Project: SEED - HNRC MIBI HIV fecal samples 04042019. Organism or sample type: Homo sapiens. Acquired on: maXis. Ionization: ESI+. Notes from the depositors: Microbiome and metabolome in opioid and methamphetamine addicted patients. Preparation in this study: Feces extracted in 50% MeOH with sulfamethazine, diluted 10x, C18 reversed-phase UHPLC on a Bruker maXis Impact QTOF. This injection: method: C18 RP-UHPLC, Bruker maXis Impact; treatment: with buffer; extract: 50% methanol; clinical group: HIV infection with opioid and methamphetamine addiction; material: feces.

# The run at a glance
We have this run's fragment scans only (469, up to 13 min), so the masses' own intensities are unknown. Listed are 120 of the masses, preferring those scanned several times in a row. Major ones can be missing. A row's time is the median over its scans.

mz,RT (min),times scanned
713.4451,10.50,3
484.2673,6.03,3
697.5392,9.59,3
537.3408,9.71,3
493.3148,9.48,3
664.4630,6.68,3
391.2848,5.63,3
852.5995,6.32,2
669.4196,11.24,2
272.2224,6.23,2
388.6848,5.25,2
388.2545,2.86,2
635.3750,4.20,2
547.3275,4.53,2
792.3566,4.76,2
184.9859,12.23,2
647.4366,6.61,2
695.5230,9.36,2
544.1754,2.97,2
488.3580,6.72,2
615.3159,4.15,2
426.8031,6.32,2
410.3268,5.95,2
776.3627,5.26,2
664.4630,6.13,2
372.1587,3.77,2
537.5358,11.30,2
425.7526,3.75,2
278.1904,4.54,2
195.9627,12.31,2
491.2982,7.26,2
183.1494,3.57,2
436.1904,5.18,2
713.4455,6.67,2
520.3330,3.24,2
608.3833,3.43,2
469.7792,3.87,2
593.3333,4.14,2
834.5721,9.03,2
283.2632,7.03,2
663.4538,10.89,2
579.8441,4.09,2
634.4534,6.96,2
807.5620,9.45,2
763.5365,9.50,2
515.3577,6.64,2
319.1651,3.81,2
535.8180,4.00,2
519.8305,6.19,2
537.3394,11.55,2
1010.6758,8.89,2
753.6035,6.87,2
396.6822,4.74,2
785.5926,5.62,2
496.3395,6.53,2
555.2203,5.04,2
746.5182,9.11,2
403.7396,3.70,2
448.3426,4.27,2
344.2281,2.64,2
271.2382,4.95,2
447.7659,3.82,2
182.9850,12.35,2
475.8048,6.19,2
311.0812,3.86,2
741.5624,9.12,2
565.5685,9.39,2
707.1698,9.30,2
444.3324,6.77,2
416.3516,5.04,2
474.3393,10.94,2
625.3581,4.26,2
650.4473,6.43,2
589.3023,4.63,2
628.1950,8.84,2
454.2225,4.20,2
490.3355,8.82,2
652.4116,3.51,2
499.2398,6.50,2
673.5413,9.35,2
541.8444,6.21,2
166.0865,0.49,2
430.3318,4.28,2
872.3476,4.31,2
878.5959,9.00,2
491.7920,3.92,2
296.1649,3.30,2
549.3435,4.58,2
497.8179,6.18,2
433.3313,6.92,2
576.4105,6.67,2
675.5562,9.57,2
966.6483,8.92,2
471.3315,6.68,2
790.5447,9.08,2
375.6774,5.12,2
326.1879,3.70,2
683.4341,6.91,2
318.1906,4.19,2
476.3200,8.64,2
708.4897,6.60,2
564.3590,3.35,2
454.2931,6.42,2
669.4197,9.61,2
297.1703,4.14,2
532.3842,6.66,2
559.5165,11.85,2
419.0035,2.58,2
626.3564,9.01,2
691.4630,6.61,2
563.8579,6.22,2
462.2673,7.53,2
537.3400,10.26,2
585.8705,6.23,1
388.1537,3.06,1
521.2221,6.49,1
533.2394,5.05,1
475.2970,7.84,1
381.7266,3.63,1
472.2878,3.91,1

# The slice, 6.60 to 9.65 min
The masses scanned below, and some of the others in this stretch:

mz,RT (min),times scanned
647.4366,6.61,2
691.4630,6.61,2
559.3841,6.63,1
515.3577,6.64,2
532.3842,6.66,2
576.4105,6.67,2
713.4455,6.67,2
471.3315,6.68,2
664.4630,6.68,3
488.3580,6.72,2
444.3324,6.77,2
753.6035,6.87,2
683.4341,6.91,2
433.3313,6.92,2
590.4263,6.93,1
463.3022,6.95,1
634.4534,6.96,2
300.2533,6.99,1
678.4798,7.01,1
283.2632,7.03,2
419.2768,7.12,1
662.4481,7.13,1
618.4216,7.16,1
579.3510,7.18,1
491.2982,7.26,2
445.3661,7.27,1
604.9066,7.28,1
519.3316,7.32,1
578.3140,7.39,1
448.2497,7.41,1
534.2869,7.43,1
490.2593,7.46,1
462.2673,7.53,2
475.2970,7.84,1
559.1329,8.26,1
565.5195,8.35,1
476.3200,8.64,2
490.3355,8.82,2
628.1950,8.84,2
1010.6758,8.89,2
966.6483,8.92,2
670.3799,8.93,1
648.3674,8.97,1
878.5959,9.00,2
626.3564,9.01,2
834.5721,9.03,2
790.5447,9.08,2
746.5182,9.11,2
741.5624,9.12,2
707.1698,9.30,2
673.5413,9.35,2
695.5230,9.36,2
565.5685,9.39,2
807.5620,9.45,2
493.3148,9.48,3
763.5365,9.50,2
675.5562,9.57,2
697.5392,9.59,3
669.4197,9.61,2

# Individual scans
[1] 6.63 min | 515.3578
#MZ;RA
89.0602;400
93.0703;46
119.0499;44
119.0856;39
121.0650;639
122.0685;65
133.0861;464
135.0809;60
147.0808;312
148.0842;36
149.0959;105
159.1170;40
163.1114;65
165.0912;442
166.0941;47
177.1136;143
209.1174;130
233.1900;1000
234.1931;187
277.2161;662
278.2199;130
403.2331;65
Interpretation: [M+H]+ of C28H50O8; best candidate, uncertain: CC(C)(C)CC(C)(C)c1ccc(OCCOCCOCCOCCOCCOCCOCCO)cc1. Class: Benzene and substituted derivatives.
Structure candidates for C28H50O8 [M+H]+, most likely first: CC(C)(C)CC(C)(C)c1ccc(OCCOCCOCCOCCOCCOCCOCCO)cc1, p=68%; none of these, p=32%
Assigned peaks: 93.0703 C7H9+; 119.0499 C8H7O+; 121.0650 C8H9O+; 135.0809 C9H11O+; 147.0808 C10H11O+; 149.0959 C10H13O+; 163.1114 C11H15O+; 165.0912 C10H13O2+; 209.1174 C12H17O3+; 233.1900 C16H25O+; 277.2161 C18H29O2+; 403.2331 C20H35O8+

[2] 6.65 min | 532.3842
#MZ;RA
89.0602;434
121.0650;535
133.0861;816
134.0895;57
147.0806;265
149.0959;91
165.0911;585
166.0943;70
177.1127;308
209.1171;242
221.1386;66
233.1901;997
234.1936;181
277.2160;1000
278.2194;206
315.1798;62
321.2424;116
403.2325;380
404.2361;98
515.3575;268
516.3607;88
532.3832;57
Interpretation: Elutes with scan 1, and the two masses fit one molecule, C28H50O8, as [M+H]+ there and [M+NH4]+ here. So this ion is probably C28H54NO8+.
Assigned peaks: 121.0650 C8H9O+; 147.0806 C10H11O+; 149.0959 C10H13O+; 165.0911 C10H13O2+; 209.1171 C12H17O3+; 233.1901 C16H25O+; 277.2160 C18H29O2+; 315.1798 C16H27O6+; 403.2325 C20H35O8+; 515.3575 C28H51O8+ (loss of NH3); 532.3832 C28H54NO8+ (precursor)

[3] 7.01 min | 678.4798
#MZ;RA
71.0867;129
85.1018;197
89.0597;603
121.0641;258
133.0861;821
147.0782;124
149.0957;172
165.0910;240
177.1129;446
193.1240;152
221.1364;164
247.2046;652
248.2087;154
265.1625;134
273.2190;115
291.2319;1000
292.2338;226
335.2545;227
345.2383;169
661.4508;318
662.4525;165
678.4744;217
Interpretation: [M+NH4]+ of C35H64O11; a weak lead is CCCCCCCCCc1ccc(OCCOCCOCCOCCOCCOCCOCCOCCOCCOCCO)cc1 or something close to it.
Structure candidates for C35H64O11 [M+NH4]+, most likely first: CCCCCCCCCc1ccc(OCCOCCOCCOCCOCCOCCOCCOCCOCCOCCO)cc1, p=27%; CCCCCCC(C)(C)c1ccc(OCCOCCOCCOCCOCCOCCOCCOCCOCCOCCO)cc1, p=16%; CC(C)CC(C)CC(C)c1ccc(OCCOCCOCCOCCOCCOCCOCCOCCOCCOCCO)cc1, p=4%; none of these, p=53%
Assigned peaks: 85.1018 C6H13+; 89.0597 C4H9O2+; 121.0641 C8H9O+; 133.0861 C6H13O3+; 149.0957 C10H13O+; 165.0910 C10H13O2+; 177.1129 C8H17O4+; 291.2319 C19H31O2+; 661.4508 C35H65O11+ (loss of NH3); 678.4744 C35H68NO11+ (precursor)

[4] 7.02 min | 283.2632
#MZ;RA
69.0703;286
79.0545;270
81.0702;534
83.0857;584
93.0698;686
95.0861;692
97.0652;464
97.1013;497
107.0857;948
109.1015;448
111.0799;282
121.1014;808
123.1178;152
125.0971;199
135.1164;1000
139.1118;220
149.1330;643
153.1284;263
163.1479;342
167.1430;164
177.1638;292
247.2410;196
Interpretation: C18H35O2+; most likely C18H34O2 as [M+H]+. No structure assigned. Class: Fatty Acyls.
Assigned peaks: 69.0703 C5H9+; 79.0545 C6H7+; 81.0702 C6H9+; 83.0857 C6H11+; 93.0698 C7H9+; 95.0861 C7H11+; 97.0652 C6H9O+; 97.1013 C7H13+; 107.0857 C8H11+; 109.1015 C8H13+; 111.0799 C7H11O+; 121.1014 C9H13+; 123.1178 C9H15+; 125.0971 C8H13O+; 135.1164 C10H15+; 139.1118 C9H15O+; 149.1330 C11H17+; 153.1284 C10H17O+; 167.1430 C11H19O+

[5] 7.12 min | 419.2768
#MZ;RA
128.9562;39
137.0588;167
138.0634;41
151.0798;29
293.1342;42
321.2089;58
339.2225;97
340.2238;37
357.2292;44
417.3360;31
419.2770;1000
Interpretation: The ion is C23H40NaO5+. Another ion of the same compound would help confirm this.

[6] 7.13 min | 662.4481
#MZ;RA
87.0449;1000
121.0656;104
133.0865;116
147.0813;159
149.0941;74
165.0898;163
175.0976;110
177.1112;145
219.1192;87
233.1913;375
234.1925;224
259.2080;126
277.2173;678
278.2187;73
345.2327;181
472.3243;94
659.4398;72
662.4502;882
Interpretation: C34H64NO11+; most likely C34H60O11 as [M+NH4]+. No structure assigned. A better scan would help confirm this.
Structure candidates for C34H60O11 [M+NH4]+, most likely first: CCCCCCCCc1ccc(OCCOCCOCCOCCOCCOCCOCCOCCOCCOC(C)=O)cc1, p=44%; CC(=O)OCCOCCOCCOCCOCCOCCOCCOCCOCCOc1ccc(C(C)(C)CC(C)(C)C)cc1 (in silico), p=5%; none of these, p=51%
Assigned peaks: 87.0449 C4H7O2+; 121.0656 C8H9O+; 133.0865 C6H13O3+; 147.0813 C10H11O+; 175.0976 C8H15O4+; 277.2173 C18H29O2+; 662.4502 C34H64NO11+ (precursor)

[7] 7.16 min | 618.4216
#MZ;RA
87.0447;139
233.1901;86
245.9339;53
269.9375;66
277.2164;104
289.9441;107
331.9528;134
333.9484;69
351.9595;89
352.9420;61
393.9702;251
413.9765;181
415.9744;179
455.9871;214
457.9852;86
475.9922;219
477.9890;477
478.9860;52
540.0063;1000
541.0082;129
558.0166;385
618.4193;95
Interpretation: The ion is C32H60NO10+. Much of the strong signal is not assigned to this ion.

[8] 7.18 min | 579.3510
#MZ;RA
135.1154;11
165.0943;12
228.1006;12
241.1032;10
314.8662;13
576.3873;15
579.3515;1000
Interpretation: The ion is C30H52NaO9+. Another ion of the same compound would help confirm this.

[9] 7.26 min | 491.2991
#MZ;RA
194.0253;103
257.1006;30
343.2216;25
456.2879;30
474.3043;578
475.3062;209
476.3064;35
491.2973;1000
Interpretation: Tentative composition C26H44NaO7+. A better scan would help confirm this.

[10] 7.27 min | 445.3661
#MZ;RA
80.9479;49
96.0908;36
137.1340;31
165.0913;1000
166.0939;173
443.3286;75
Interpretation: C29H49O3+; most likely C29H48O3 as [M+H]+. No structure assigned. Class: Prenol lipids.
Structure candidates for C29H48O3 [M+H]+, most likely first: Cc1c(C)c2c(c(C)c1O)CCC(C)(CCCC(C)CCCC(C)CCCC(C)C=O)O2 (in silico), p=8%; Cc1c(C)c2c(c(C)c1O)CC(=O)C(C)(CCCC(C)CCCC(C)CCCC(C)C)O2, p=4%; Cc1c(C)c2c(c(C)c1O)CCC(C)(CCCC(C)CCCC(C)CCCC1(C)CO1)O2 (in silico), p=4%; none of these, p=84%
Assigned peaks: 165.0913 C10H13O2+

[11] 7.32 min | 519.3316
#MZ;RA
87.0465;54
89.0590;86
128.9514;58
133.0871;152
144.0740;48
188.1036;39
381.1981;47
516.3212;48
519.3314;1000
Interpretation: Tentative composition C30H47O7+. The call may need more than this one scan.

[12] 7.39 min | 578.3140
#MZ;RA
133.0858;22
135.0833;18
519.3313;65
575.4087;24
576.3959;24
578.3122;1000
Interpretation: Tentative composition C29H49NNaO7S+. Another ion of the same compound would help confirm this.
Assigned peaks: 135.0833 C6H15OS+; 519.3313 C28H48NaO7+ (loss of CHNS); 578.3122 C29H49NNaO7S+ (precursor)

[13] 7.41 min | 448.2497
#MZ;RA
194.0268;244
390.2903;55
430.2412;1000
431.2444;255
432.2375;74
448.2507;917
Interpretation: Tentative composition C25H38NO4S+.
Assigned peaks: 194.0268 C9H8NO2S+; 430.2412 C25H36NO3S+ (loss of H2O); 448.2507 C25H38NO4S+ (precursor)

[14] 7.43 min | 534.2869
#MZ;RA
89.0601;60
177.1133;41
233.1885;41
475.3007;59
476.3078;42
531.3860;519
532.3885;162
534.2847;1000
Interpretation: Tentative composition C27H45NNaO6S+. A better scan would help confirm this.

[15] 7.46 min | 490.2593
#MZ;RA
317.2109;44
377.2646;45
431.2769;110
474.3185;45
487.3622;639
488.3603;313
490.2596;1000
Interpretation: Tentative composition C25H41NNaO5S+. Another ion of the same compound would help confirm this.

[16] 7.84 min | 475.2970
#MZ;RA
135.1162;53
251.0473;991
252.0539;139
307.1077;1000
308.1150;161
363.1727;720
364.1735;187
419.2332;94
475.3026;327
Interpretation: C28H44O4P+; most likely C28H43O4P as [M+H]+. No structure assigned. Class: Organic phosphoric acids and derivatives.
Assigned peaks: 135.1162 C10H15+; 251.0473 C12H12O4P+; 252.0539 C12H13O4P+•; 363.1727 C20H28O4P+; 475.3026 C28H44O4P+ (precursor)

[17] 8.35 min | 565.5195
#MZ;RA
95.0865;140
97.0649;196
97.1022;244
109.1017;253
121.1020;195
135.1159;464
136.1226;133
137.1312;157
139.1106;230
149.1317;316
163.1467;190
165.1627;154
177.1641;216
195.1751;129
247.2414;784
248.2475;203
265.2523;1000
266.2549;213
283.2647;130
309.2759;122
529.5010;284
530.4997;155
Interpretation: The ion is C36H69O4+. Class: Fatty Acyls. A better scan would help confirm this.
Assigned peaks: 95.0865 C7H11+; 97.0649 C6H9O+; 97.1022 C7H13+; 109.1017 C8H13+; 121.1020 C9H13+; 149.1317 C11H17+; 177.1641 C13H21+; 195.1751 C13H23O+; 247.2414 C18H31+; 265.2523 C18H33O+

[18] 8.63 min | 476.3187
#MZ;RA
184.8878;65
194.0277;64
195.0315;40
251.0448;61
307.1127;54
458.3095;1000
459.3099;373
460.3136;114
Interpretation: Tentative composition C28H46NO3S+.
Assigned peaks: 194.0277 C9H8NO2S+; 458.3095 C28H44NO2S+ (loss of H2O)

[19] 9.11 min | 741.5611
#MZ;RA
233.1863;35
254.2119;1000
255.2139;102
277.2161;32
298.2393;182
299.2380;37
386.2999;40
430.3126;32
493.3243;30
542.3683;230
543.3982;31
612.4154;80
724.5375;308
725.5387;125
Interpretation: Level 4: C40H74N6O5 | [M+Na]+.
Assigned peaks: 254.2119 C15H28NO2+; 298.2393 C18H31N2Na+•; 542.3683 C28H49N5NaO4+; 724.5375 C40H71N5NaO5+ (loss of NH3)

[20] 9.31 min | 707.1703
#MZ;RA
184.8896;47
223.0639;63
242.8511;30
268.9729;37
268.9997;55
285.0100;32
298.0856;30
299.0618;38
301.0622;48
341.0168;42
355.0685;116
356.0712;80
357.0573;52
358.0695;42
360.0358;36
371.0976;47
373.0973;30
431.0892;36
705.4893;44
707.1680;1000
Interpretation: Likely siloxane background ion. A better scan would help confirm this.

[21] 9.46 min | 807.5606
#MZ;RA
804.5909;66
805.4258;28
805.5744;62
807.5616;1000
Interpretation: The ion is C44H80NaO11+. Another ion of the same compound would help confirm this.

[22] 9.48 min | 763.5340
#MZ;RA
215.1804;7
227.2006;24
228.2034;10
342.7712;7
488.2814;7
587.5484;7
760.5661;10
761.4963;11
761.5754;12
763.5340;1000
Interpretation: The ion is C42H76NaO10+. Another ion of the same compound would help confirm this.

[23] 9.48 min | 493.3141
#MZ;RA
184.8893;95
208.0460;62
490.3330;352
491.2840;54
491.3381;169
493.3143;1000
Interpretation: The ion is C26H46NaO7+. Another ion of the same compound would help confirm this.

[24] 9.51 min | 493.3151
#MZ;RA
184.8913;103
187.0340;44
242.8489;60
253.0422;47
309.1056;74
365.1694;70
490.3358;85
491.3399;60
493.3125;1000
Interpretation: Tentative composition C26H46NaO7+. Another ion of the same compound would help confirm this.

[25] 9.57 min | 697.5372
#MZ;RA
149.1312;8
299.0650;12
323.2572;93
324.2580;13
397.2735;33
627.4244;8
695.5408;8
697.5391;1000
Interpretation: Tentative composition C42H74NaO6+. Another ion of the same compound would help confirm this.

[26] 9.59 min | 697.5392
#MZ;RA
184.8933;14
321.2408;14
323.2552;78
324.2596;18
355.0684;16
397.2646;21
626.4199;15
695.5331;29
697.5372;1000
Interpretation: Tentative composition C42H74NaO6+. A better scan would help confirm this.

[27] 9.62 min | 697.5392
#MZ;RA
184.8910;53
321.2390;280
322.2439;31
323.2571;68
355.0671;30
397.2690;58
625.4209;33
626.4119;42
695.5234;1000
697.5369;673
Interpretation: Tentative composition C42H74NaO6+.

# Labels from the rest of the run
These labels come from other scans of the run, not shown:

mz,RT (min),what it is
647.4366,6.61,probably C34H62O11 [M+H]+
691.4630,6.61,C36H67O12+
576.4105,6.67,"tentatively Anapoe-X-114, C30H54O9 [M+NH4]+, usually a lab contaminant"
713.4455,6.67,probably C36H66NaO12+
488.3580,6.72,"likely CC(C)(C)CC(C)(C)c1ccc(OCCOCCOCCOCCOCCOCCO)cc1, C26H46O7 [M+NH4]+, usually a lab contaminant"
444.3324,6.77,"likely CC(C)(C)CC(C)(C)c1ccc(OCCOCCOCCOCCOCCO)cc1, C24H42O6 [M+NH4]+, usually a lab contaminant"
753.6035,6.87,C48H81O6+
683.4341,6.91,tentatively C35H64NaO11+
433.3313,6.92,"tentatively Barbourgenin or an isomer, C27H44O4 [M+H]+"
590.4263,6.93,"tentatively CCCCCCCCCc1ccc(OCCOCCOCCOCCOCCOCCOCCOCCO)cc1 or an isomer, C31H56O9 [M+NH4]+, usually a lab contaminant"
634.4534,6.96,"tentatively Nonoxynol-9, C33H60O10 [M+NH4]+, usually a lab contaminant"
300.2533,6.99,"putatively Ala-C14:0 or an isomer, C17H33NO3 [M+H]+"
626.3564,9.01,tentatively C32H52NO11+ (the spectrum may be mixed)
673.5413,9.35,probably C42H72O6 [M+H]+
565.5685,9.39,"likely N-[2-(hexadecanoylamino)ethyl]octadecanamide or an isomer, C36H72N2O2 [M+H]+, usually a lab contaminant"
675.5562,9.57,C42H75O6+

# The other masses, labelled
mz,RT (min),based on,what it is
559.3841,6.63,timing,"probably [M+H]+ of the molecule that gives 576.4105 (tentatively Anapoe-X-114), usually a lab contaminant"
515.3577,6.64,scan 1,"tentatively CC(C)(C)CC(C)(C)c1ccc(OCCOCCOCCOCCOCCOCCOCCO)cc1, C28H50O8 [M+H]+, usually a lab contaminant"
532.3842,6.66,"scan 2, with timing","probably [M+NH4]+ of the molecule that gives 515.3577 (C28H50O8), usually a lab contaminant"
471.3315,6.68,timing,"probably [M+H]+ of the molecule that gives 488.3580 (C26H46O7), usually a lab contaminant"
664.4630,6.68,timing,probably [M+NH4]+ of the molecule that gives 647.4366 (C34H62O11)
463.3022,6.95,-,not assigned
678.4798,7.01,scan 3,"tentatively CCCCCCCCCc1ccc(OCCOCCOCCOCCOCCOCCOCCOCCOCCOCCO)cc1 or an isomer, C35H64O11 [M+NH4]+, usually a lab contaminant"
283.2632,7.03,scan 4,probably C18H34O2 [M+H]+
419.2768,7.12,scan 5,probably C23H40NaO5+
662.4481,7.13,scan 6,probably C34H60O11 [M+NH4]+
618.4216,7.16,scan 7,probably C32H60NO10+ (the spectrum may be mixed)
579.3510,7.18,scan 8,probably C30H52NaO9+
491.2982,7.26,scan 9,tentatively C26H44NaO7+
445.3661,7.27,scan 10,probably C29H48O3 [M+H]+
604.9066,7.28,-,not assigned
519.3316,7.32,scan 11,tentatively C30H47O7+
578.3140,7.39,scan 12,tentatively C29H49NNaO7S+
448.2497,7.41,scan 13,tentatively C25H38NO4S+
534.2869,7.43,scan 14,tentatively C27H45NNaO6S+
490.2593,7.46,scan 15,tentatively C25H41NNaO5S+
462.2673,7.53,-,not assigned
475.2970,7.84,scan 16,probably C28H43O4P [M+H]+
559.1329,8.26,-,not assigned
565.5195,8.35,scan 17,probably C36H69O4+
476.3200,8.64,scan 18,tentatively C28H46NO3S+
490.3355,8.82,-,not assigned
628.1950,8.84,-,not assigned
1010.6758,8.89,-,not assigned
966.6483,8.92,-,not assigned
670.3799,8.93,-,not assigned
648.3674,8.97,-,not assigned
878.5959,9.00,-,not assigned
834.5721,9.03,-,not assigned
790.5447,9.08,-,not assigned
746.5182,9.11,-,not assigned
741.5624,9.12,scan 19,probably C40H74N6O5 [M+Na]+
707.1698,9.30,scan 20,probably a siloxane background ion
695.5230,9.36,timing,probably [M+Na]+ of the molecule that gives 673.5413 (C42H72O6)
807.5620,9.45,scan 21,probably C44H80NaO11+
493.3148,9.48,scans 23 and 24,probably C26H46NaO7+
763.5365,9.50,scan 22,probably C42H76NaO10+
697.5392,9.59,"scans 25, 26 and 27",tentatively C42H74NaO6+
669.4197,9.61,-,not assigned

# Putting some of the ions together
- At 6.61 min, 2 masses probably come from one molecule, C34H62O11: 647.4366 [M+H]+ and 664.4630 [M+NH4]+.
- At 6.64 min, 2 masses probably come from one molecule, tentatively CC(C)(C)CC(C)(C)c1ccc(OCCOCCOCCOCCOCCOCCOCCO)cc1 (C28H50O8), usually a lab contaminant: 515.3577 [M+H]+ and 532.3842 [M+NH4]+.
- At 6.67 min, 2 masses probably come from one molecule, tentatively Anapoe-X-114 (C30H54O9), usually a lab contaminant: 576.4105 [M+NH4]+ and 559.3841 [M+H]+.
- At 6.72 min, 2 masses probably come from one molecule, likely CC(C)(C)CC(C)(C)c1ccc(OCCOCCOCCOCCOCCOCCO)cc1 (C26H46O7), usually a lab contaminant: 488.3580 [M+NH4]+ and 471.3315 [M+H]+.
- At 9.35 min, 2 masses probably come from one molecule, C42H72O6: 673.5413 [M+H]+ and 695.5230 [M+Na]+.